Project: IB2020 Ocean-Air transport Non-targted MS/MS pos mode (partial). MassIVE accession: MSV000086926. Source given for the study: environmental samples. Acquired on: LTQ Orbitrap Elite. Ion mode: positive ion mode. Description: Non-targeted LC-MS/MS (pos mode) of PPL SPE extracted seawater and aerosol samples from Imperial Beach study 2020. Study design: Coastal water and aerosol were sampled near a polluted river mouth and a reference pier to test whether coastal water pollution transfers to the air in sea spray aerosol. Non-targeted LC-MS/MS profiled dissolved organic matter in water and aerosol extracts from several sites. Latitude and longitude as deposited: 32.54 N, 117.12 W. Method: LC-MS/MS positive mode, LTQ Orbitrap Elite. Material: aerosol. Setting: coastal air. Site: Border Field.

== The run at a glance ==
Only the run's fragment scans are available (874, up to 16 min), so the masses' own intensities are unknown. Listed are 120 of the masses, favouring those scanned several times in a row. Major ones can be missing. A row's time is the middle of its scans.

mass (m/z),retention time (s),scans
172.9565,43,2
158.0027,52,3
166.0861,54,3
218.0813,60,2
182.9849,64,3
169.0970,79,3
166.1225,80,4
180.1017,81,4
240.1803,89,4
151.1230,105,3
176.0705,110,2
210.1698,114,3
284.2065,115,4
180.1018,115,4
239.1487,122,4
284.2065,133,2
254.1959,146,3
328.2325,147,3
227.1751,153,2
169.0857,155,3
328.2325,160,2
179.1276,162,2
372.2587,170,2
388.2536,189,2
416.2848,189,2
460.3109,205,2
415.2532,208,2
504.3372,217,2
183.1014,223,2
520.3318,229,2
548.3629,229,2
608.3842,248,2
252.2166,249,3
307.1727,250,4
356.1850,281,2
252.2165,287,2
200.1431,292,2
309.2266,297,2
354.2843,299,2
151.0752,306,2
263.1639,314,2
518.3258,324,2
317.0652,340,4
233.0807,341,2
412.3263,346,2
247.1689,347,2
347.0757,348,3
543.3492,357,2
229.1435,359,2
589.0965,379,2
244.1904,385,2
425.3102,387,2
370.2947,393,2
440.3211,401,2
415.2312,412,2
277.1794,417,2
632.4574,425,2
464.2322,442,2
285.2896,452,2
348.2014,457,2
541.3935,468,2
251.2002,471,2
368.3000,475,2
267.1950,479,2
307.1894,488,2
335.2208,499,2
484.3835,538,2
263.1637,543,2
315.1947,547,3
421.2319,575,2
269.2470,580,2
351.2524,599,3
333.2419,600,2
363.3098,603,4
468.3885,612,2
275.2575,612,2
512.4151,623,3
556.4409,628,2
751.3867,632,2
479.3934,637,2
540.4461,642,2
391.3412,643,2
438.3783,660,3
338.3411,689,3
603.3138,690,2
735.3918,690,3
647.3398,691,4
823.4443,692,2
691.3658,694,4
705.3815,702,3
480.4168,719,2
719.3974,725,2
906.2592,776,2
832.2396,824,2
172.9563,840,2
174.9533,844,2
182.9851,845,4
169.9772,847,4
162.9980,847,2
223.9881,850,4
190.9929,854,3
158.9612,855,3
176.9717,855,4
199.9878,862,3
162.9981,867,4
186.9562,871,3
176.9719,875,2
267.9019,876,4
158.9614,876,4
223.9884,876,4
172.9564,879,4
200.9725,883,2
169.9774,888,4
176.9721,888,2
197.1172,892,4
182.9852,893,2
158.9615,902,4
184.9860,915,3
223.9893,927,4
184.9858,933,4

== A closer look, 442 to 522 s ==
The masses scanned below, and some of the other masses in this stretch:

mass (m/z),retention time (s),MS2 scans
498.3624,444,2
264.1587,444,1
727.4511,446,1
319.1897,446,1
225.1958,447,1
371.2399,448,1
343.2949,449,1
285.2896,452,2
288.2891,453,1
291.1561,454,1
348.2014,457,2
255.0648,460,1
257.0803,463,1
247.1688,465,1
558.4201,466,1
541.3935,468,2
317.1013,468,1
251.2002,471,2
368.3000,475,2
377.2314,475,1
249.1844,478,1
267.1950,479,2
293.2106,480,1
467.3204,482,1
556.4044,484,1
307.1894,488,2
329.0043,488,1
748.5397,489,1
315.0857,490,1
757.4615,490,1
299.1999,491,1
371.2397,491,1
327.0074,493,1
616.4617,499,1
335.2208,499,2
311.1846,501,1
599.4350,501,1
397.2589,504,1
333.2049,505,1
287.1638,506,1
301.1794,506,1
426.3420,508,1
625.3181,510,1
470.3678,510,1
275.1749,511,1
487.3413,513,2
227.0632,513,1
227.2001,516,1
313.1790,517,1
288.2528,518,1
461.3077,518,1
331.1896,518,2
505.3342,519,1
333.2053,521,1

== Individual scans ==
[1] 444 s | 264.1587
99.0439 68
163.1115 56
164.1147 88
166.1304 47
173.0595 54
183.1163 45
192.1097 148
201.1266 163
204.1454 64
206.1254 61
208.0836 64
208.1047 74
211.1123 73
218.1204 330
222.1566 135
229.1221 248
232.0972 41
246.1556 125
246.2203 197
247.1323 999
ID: The ion is C15H22NO3+. (p = 0.98).
Assigned peaks: 99.0439 = C5H7O2+ | 163.1115 = C11H15O+ | 183.1163 = C14H15+ | 201.1266 = C14H17O+ (CH5NO2 lost) | 211.1123 = C15H15O+ (2 H2O + NH3 lost) | 229.1221 = C15H17O2+ (H2O + NH3 lost) | 247.1323 = C15H19O3+ (NH3 lost)

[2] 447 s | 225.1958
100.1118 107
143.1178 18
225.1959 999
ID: Dicyclohexylurea, O=C(NC1CCCCC1)NC1CCCCC1; C13H24N2O, [M+H]+. No standard was run. (p = 0.98). Likely class: Organic carbonic acids and derivatives.
Chance of each structure for C13H24N2O [M+H]+: Dicyclohexylurea, O=C(NC1CCCCC1)NC1CCCCC1: 0.98 | other: 0.02
Assigned peaks: 100.1118 = C6H14N+ (*NC1CCCCC1) | 143.1178 = C7H15N2O+ (*NC(=O)NC1CCCCC1) | 225.1959 = C13H25N2O+ precursor

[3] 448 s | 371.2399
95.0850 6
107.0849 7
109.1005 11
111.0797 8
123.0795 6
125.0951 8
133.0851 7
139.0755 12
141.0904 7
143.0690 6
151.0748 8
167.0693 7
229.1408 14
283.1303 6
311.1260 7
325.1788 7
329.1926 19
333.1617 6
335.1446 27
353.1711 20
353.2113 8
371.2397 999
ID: Tentative composition C18H36NaO6+. Another ion of the same compound would help confirm this. (p = 0.79).
Assigned peaks: 95.0850 = C7H11+ | 107.0849 = C8H11+ | 109.1005 = C8H13+ | 111.0797 = C7H11O+ | 123.0795 = C8H11O+ | 125.0951 = C8H13O+ | 133.0851 = C6H13O3+ | 139.0755 = C8H11O2+ | 141.0904 = C8H13O2+ | 143.0690 = C7H11O3+ | 151.0748 = C9H11O2+ | 167.0693 = C9H11O3+ | 229.1408 = C10H22NaO4+ | 329.1926 = C15H30NaO6+ (C3H6 lost) | 371.2397 = C18H36NaO6+ precursor

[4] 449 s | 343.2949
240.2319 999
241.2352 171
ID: The ion is C19H39N2O3+. (p = 0.99). Likely class: Carboxylic acids and derivatives.
Assigned peaks: 240.2319 = C15H30NO+

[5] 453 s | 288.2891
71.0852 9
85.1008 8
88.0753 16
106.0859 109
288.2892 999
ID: The ion is C17H38NO2+. (p = 1.00).
Assigned peaks: 71.0852 = C5H11+ | 85.1008 = C6H13+ | 288.2892 = C17H38NO2+ precursor

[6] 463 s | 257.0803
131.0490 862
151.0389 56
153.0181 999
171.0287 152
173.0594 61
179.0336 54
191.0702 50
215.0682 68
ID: Pinocembrin, C15H12O4, [M+H]+, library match (level 2). SMILES O=C1CC(c2ccccc2)Oc2cc(O)cc(O)c21. Class: Flavonoids.
Assigned peaks: 131.0490 = C9H7O+ | 151.0389 = C8H7O3+ | 153.0181 = C7H5O4+ | 173.0594 = C11H9O2+ (C4H4O2 lost) | 179.0336 = C9H7O4+ (*C1CC(=O)c2c(O)cc(O)cc2O1) | 191.0702 = C11H11O3+ (C4H2O lost)

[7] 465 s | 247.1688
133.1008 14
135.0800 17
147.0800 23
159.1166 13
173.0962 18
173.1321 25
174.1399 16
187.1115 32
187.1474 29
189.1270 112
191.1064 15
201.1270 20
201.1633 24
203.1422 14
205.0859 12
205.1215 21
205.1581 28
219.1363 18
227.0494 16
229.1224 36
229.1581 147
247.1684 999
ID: The ion is C16H23O2+. (p = 1.00).
Assigned peaks: 133.1008 = C10H13+ | 135.0800 = C9H11O+ | 147.0800 = C10H11O+ | 159.1166 = C12H15+ (C4H8O2 lost) | 173.0962 = C12H13O+ (C4H10O lost) | 173.1321 = C13H17+ (C3H6O2 lost) | 174.1399 = C13H18+• | 187.1115 = C13H15O+ (C3H8O lost) | 187.1474 = C14H19+ (C2H4O2 lost) | 189.1270 = C13H17O+ (C3H6O lost) | 191.1064 = C12H15O2+ (C4H8 lost) | 201.1270 = C14H17O+ (C2H6O lost) | 201.1633 = C15H21+ (CH2O2 lost) | 203.1422 = C14H19O+ (C2H4O lost) | 205.1215 = C13H17O2+ (C3H6 lost) | 205.1581 = C14H21O+ (C2H2O lost) | 229.1581 = C16H21O+ (H2O lost) | 247.1684 = C16H23O2+ precursor

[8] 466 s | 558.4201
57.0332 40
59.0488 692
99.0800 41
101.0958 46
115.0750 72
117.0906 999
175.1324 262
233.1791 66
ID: PPG (9), CC(O)COC(C)COC(C)COC(C)COC(C)COC(C)COC(C)COC(C)COC(C)CO; C27H56O10, [M+NH4]+. No standard was run. (p = 0.95). Likely class: Organooxygen compounds.
Chance of each structure for C27H56O10 [M+NH4]+: PPG (9), CC(O)COC(C)COC(C)COC(C)COC(C)COC(C)COC(C)COC(C)COC(C)CO: 0.95 | other: 0.05
Assigned peaks: 57.0332 = C3H5O+ | 59.0488 = C3H7O+ | 99.0800 = C6H11O+ | 101.0958 = C6H13O+ | 115.0750 = C6H11O2+ | 117.0906 = C6H13O2+ | 175.1324 = C9H19O3+

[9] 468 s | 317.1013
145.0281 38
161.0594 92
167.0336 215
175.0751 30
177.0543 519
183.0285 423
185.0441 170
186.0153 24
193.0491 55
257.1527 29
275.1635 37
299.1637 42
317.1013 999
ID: Likely formula C17H16O6 ([M+H]+, ion C17H17O6+). (p = 0.99).
Assigned peaks: 145.0281 = C9H5O2+ | 161.0594 = C10H9O2+ | 167.0336 = C8H7O4+ | 175.0751 = C11H11O2+ | 177.0543 = C10H9O3+ | 183.0285 = C8H7O5+ | 185.0441 = C8H9O5+ | 193.0491 = C10H9O4+ | 317.1013 = C17H17O6+ precursor

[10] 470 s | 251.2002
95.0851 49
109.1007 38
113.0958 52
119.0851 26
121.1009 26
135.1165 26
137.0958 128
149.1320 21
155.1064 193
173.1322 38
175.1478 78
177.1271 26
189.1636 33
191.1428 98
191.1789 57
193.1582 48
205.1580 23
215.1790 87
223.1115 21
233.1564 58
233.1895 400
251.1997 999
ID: Likely formula C16H26O2 ([M+H]+, ion C16H27O2+). (p = 0.77).
Assigned peaks: 95.0851 = C7H11+ | 109.1007 = C8H13+ | 113.0958 = C7H13O+ | 119.0851 = C9H11+ | 121.1009 = C9H13+ | 135.1165 = C10H15+ | 137.0958 = C9H13O+ | 149.1320 = C11H17+ | 155.1064 = C9H15O2+ (C7H12 lost) | 173.1322 = C13H17+ | 175.1478 = C13H19+ (C3H8O2 lost) | 177.1271 = C12H17O+ (C4H10O lost) | 189.1636 = C14H21+ (C2H6O2 lost) | 191.1428 = C13H19O+ (C3H8O lost) | 191.1789 = C14H23+ (C2H4O2 lost) | 193.1582 = C13H21O+ (C3H6O lost) | 205.1580 = C14H21O+ (C2H6O lost) | 215.1790 = C16H23+ (2 H2O lost) | 233.1895 = C16H25O+ (H2O lost) | 251.1997 = C16H27O2+ precursor

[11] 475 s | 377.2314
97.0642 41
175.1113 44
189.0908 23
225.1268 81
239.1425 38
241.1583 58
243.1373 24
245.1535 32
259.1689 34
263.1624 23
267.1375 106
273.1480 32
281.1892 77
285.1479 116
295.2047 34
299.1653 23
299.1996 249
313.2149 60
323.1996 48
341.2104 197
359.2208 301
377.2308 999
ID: The ion is C22H33O5+. (p = 1.00).
Assigned peaks: 97.0642 = C6H9O+ | 175.1113 = C12H15O+ | 189.0908 = C12H13O2+ | 241.1583 = C17H21O+ | 243.1373 = C16H19O2+ | 245.1535 = C16H21O2+ | 259.1689 = C17H23O2+ | 273.1480 = C17H21O3+ | 281.1892 = C20H25O+ | 295.2047 = C21H27O+ | 299.1996 = C20H27O2+ (C2H6O3 lost) | 313.2149 = C21H29O2+ (CH2O2 + H2O lost) | 323.1996 = C22H27O2+ (3 H2O lost) | 341.2104 = C22H29O3+ (2 H2O lost) | 359.2208 = C22H31O4+ (H2O lost) | 377.2308 = C22H33O5+ precursor

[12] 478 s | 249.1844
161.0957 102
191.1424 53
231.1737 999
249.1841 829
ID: The ion is C16H25O2+. (p = 1.00).
Assigned peaks: 161.0957 = C11H13O+ (C5H12O lost) | 191.1424 = C13H19O+ (C3H6O lost) | 231.1737 = C16H23O+ (H2O lost) | 249.1841 = C16H25O2+ precursor

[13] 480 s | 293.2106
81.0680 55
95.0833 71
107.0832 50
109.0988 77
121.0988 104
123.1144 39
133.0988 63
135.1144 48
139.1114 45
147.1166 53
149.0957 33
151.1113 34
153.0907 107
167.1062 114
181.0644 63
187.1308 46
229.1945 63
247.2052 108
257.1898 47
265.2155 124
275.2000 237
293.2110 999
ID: The ion is C18H29O3+. (p = 1.00).
Assigned peaks: 139.1114 = C9H15O+ | 147.1166 = C11H15+ | 149.0957 = C10H13O+ | 151.1113 = C10H15O+ | 153.0907 = C9H13O2+ | 167.1062 = C10H15O2+ | 229.1945 = C17H25+ (CH2O2 + H2O lost) | 247.2052 = C17H27O+ (CH2O2 lost) | 257.1898 = C18H25O+ (2 H2O lost) | 265.2155 = C17H29O2+ (CO lost) | 275.2000 = C18H27O2+ (H2O lost) | 293.2110 = C18H29O3+ precursor

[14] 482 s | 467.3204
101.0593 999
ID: Likely formula C23H46O9 ([M+H]+, ion C23H47O9+). (p = 0.95).
Chance of each structure for C23H46O9 [M+H]+: CC(=O)OC(C)COC(C)COC(C)COC(C)COC(C)COC(C)COC(C)CO (in silico): 0.10 | CC(=O)OCC(C)OCC(C)OCC(C)OCC(C)OCC(C)OCC(C)OCC(C)O (in silico): 0.04 | other: 0.86
Assigned peaks: 101.0593 = C5H9O2+

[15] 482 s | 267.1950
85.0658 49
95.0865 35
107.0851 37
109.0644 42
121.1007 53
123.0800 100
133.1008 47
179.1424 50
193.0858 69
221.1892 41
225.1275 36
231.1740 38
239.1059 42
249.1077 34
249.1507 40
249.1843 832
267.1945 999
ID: Likely formula C16H26O3 ([M+H]+, ion C16H27O3+). (p = 0.95).
Chance of each structure for C16H26O3 [M+H]+: 9-(5-propylfuran-2-yl)nonanoic acid, CCCc1ccc(CCCCCCCCC(=O)O)o1: 0.08 | 3,4-Dimethyl-5-propyl-2-furanheptanoic acid, CCCc1oc(CCCCCCC(=O)O)c(C)c1C: 0.05 | other: 0.87
Assigned peaks: 107.0851 = C8H11+ | 109.0644 = C7H9O+ | 121.1007 = C9H13+ | 123.0800 = C8H11O+ | 133.1008 = C10H13+ | 179.1424 = C12H19O+ (C4H8O2 lost) | 221.1892 = C15H25O+ (CH2O2 lost) | 231.1740 = C16H23O+ (2 H2O lost) | 249.1843 = C16H25O2+ (H2O lost) | 267.1945 = C16H27O3+ precursor

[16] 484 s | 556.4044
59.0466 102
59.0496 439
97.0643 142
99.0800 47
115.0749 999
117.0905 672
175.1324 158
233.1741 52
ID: Likely formula C27H54O10 ([M+NH4]+, ion C27H58NO10+). (p = 0.94).
Assigned peaks: 59.0496 = C3H7O+ | 97.0643 = C6H9O+ | 99.0800 = C6H11O+ | 115.0749 = C6H11O2+ | 117.0905 = C6H13O2+ | 175.1324 = C9H19O3+ | 233.1741 = C12H25O4+

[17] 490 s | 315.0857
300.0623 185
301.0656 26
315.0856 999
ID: The ion is C17H15O6+. (p = 1.00). Likely class: Flavonoids. May be an in-source fragment.
Assigned peaks: 300.0623 = C16H12O6+• | 315.0856 = C17H15O6+ precursor

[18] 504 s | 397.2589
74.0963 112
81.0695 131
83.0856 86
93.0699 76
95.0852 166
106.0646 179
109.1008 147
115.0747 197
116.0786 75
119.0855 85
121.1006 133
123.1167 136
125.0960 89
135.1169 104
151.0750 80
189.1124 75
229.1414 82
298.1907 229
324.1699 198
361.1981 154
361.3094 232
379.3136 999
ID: Likely formula C23H32N4O2 ([M+H]+, ion C23H33N4O2+). (p = 0.90). Likely class: Benzene and substituted derivatives. A better scan would help confirm this.
Chance of each structure for C23H32N4O2 [M+H]+: CCCCNC(=O)Nc1ccc(Cc2ccc(NC(=O)NCCCC)cc2)cc1: 0.33 | CC(C)CNC(=O)Nc1ccc(Cc2ccc(NC(=O)NCC(C)C)cc2)cc1: 0.13 | other: 0.54
Assigned peaks: 74.0963 = C4H12N+ | 81.0695 = C6H9+ | 83.0856 = C6H11+ | 93.0699 = C7H9+ | 95.0852 = C7H11+ | 106.0646 = C7H8N+ | 109.1008 = C8H13+ | 115.0747 = C6H11O2+ | 119.0855 = C9H11+ | 121.1006 = C9H13+ | 123.1167 = C9H15+ | 125.0960 = C8H13O+ | 135.1169 = C10H15+ | 151.0750 = C9H11O2+ | 189.1124 = C10H13N4+ | 298.1907 = C18H24N3O+ (C5H9NO lost) | 324.1699 = C19H22N3O2+ (C4H11N lost)

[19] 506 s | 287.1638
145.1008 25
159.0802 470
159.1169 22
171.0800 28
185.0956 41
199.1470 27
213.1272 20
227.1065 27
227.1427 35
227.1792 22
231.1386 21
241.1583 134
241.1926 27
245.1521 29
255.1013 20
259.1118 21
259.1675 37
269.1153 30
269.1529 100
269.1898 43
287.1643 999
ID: The ion is C18H23O3+. (p = 1.00). Likely class: Prenol lipids.
Assigned peaks: 145.1008 = C11H13+ | 159.0802 = C11H11O+ | 159.1169 = C12H15+ | 171.0800 = C12H11O+ | 185.0956 = C13H13O+ | 199.1470 = C15H19+ (C3H4O3 lost) | 213.1272 = C15H17O+ (C3H6O2 lost) | 227.1065 = C15H15O2+ (C3H8O lost) | 227.1427 = C16H19O+ (C2H4O2 lost) | 241.1583 = C17H21O+ (CH2O2 lost) | 245.1521 = C16H21O2+ (C2H2O lost) | 269.1529 = C18H21O2+ (H2O lost) | 287.1643 = C18H23O3+ precursor

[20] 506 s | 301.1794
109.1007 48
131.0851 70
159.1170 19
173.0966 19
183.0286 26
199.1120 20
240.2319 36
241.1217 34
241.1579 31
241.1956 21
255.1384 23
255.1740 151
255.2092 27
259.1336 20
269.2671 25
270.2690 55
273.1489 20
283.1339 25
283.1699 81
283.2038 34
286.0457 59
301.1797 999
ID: The ion is C19H25O3+.

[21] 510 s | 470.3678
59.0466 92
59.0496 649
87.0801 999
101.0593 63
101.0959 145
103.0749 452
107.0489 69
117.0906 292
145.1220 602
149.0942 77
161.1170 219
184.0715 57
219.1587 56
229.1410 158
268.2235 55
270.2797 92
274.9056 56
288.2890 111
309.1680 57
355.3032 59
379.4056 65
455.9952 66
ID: Likely formula C23H48O8 ([M+NH4]+, ion C23H52NO8+). (p = 0.93). Likely class: Organooxygen compounds.
Chance of each structure for C23H48O8 [M+NH4]+: CCOCC(C)OCC(C)OCC(C)OCC(C)OCC(C)OCC(C)OCC(C)O: 0.34 | CCOC(C)COC(C)COC(C)COC(C)COC(C)COC(C)COC(C)CO: 0.09 | CC(C)OCC(C)OCC(C)OCC(C)OCC(C)OCC(C)OCC(C)OCCO (in silico): 0.04 | other: 0.53
Assigned peaks: 59.0496 = C3H7O+ | 87.0801 = C5H11O+ | 101.0593 = C5H9O2+ | 101.0959 = C6H13O+ | 103.0749 = C5H11O2+ | 107.0489 = C7H7O+ | 117.0906 = C6H13O2+ | 145.1220 = C8H17O2+ | 161.1170 = C8H17O3+ | 219.1587 = C11H23O4+ | 288.2890 = C17H38NO2+

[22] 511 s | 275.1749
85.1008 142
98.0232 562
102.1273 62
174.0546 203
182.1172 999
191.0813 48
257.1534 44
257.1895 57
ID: Likely formula C16H22N2O2 ([M+H]+, ion C16H23N2O2+). (p = 0.96). Likely class: Benzene and substituted derivatives.
Assigned peaks: 85.1008 = C6H13+ | 98.0232 = C4H4NO2+ | 102.1273 = C6H16N+ | 174.0546 = C10H8NO2+ | 182.1172 = C10H16NO2+ (C6H7N lost) | 191.0813 = C10H11N2O2+ (C6H12 lost)

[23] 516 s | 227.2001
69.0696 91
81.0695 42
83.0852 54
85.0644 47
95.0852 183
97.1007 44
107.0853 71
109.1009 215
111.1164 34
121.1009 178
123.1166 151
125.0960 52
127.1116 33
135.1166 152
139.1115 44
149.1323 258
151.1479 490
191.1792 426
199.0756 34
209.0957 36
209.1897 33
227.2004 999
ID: The ion is C14H27O2+. (p = 1.00).
Assigned peaks: 69.0696 = C5H9+ | 81.0695 = C6H9+ | 83.0852 = C6H11+ | 85.0644 = C5H9O+ | 95.0852 = C7H11+ | 97.1007 = C7H13+ | 107.0853 = C8H11+ | 109.1009 = C8H13+ | 111.1164 = C8H15+ | 121.1009 = C9H13+ | 123.1166 = C9H15+ | 125.0960 = C8H13O+ | 127.1116 = C8H15O+ | 139.1115 = C9H15O+ (C5H12O lost) | 149.1323 = C11H17+ | 151.1479 = C11H19+ (C3H8O2 lost) | 191.1792 = C14H23+ (2 H2O lost) | 209.1897 = C14H25O+ (H2O lost) | 227.2004 = C14H27O2+ precursor

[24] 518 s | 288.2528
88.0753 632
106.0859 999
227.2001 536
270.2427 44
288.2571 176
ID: C16H33NO3, seen as [M+H]+. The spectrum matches Lauryl diethanolamide, CCCCCCCCCCCC(=O)N(CCO)CCO (MSI level 2). Chain isomers are possible. (Fatty Acyls).
Assigned peaks: 88.0753 = C4H10NO+ | 106.0859 = C4H12NO2+ | 227.2001 = C14H27O2+ (C2H7NO lost) | 270.2427 = C16H32NO2+ (H2O lost)

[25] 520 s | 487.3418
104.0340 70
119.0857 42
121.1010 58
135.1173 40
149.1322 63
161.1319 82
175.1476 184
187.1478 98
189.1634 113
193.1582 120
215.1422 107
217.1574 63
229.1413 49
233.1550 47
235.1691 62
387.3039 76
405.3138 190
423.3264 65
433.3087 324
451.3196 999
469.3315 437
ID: Likely formula C30H46O5 ([M+H]+, ion C30H47O5+). (p = 0.96). Likely class: Prenol lipids.
Assigned peaks: 119.0857 = C9H11+ | 121.1010 = C9H13+ | 135.1173 = C10H15+ | 149.1322 = C11H17+ | 161.1319 = C12H17+ | 175.1476 = C13H19+ | 187.1478 = C14H19+ | 189.1634 = C14H21+ | 193.1582 = C13H21O+ | 215.1422 = C15H19O+ | 217.1574 = C15H21O+ | 235.1691 = C15H23O2+ | 387.3039 = C29H39+ | 405.3138 = C29H41O+ | 433.3087 = C30H41O2+ (3 H2O lost) | 451.3196 = C30H43O3+ (2 H2O lost) | 469.3315 = C30H45O4+ (H2O lost)

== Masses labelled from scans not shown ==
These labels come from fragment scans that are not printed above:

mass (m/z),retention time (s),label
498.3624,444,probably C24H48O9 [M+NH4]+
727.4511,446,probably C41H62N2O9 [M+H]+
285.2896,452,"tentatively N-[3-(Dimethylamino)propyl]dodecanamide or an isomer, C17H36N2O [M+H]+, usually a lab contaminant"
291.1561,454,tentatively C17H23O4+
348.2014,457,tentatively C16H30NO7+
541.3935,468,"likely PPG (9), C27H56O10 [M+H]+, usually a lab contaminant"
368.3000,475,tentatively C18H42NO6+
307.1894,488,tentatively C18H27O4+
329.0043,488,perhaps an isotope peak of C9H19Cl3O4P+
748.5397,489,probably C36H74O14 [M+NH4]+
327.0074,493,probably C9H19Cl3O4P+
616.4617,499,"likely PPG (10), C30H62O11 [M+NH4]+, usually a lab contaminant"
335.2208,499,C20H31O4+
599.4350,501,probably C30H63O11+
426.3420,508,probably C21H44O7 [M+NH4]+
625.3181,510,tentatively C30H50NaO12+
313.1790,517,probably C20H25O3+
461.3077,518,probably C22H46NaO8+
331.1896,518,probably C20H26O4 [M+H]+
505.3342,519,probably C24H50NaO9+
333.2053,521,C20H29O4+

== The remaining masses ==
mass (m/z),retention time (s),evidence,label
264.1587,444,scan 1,C15H22NO3+
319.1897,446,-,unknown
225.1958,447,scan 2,"Dicyclohexylurea, C13H24N2O [M+H]+, usually a lab contaminant"
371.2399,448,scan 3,tentatively C18H36NaO6+
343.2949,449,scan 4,C19H39N2O3+
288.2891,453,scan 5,C17H38NO2+
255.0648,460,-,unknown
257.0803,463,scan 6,"putatively Pinocembrin, C15H12O4 [M+H]+"
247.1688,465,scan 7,C16H23O2+
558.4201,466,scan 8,"PPG (9), C27H56O10 [M+NH4]+, usually a lab contaminant"
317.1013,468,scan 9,probably C17H16O6 [M+H]+
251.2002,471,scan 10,probably C16H26O2 [M+H]+
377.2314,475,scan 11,C22H33O5+
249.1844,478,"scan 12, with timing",probably [M+H-H2O]+ of the molecule that gives 267.1950 (C16H26O3)
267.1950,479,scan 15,probably C16H26O3 [M+H]+
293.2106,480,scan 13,C18H29O3+
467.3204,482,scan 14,probably C23H46O9 [M+H]+
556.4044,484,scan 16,probably C27H54O10 [M+NH4]+
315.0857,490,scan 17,C17H15O6+
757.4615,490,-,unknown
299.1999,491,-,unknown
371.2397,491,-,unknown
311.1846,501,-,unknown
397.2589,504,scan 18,probably C23H32N4O2 [M+H]+
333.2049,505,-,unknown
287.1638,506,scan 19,C18H23O3+
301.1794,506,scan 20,probably C19H25O3+
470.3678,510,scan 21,probably C23H48O8 [M+NH4]+
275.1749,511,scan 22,probably C16H22N2O2 [M+H]+
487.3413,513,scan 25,probably C30H46O5 [M+H]+
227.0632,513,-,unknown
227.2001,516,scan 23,C14H27O2+
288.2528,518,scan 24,"putatively Lauryl diethanolamide or an isomer, C16H33NO3 [M+H]+, usually a lab contaminant"

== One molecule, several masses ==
- At 479 s, 2 masses probably come from one molecule, C16H26O3: 267.1950 [M+H]+ and 249.1844 [M+H-H2O]+.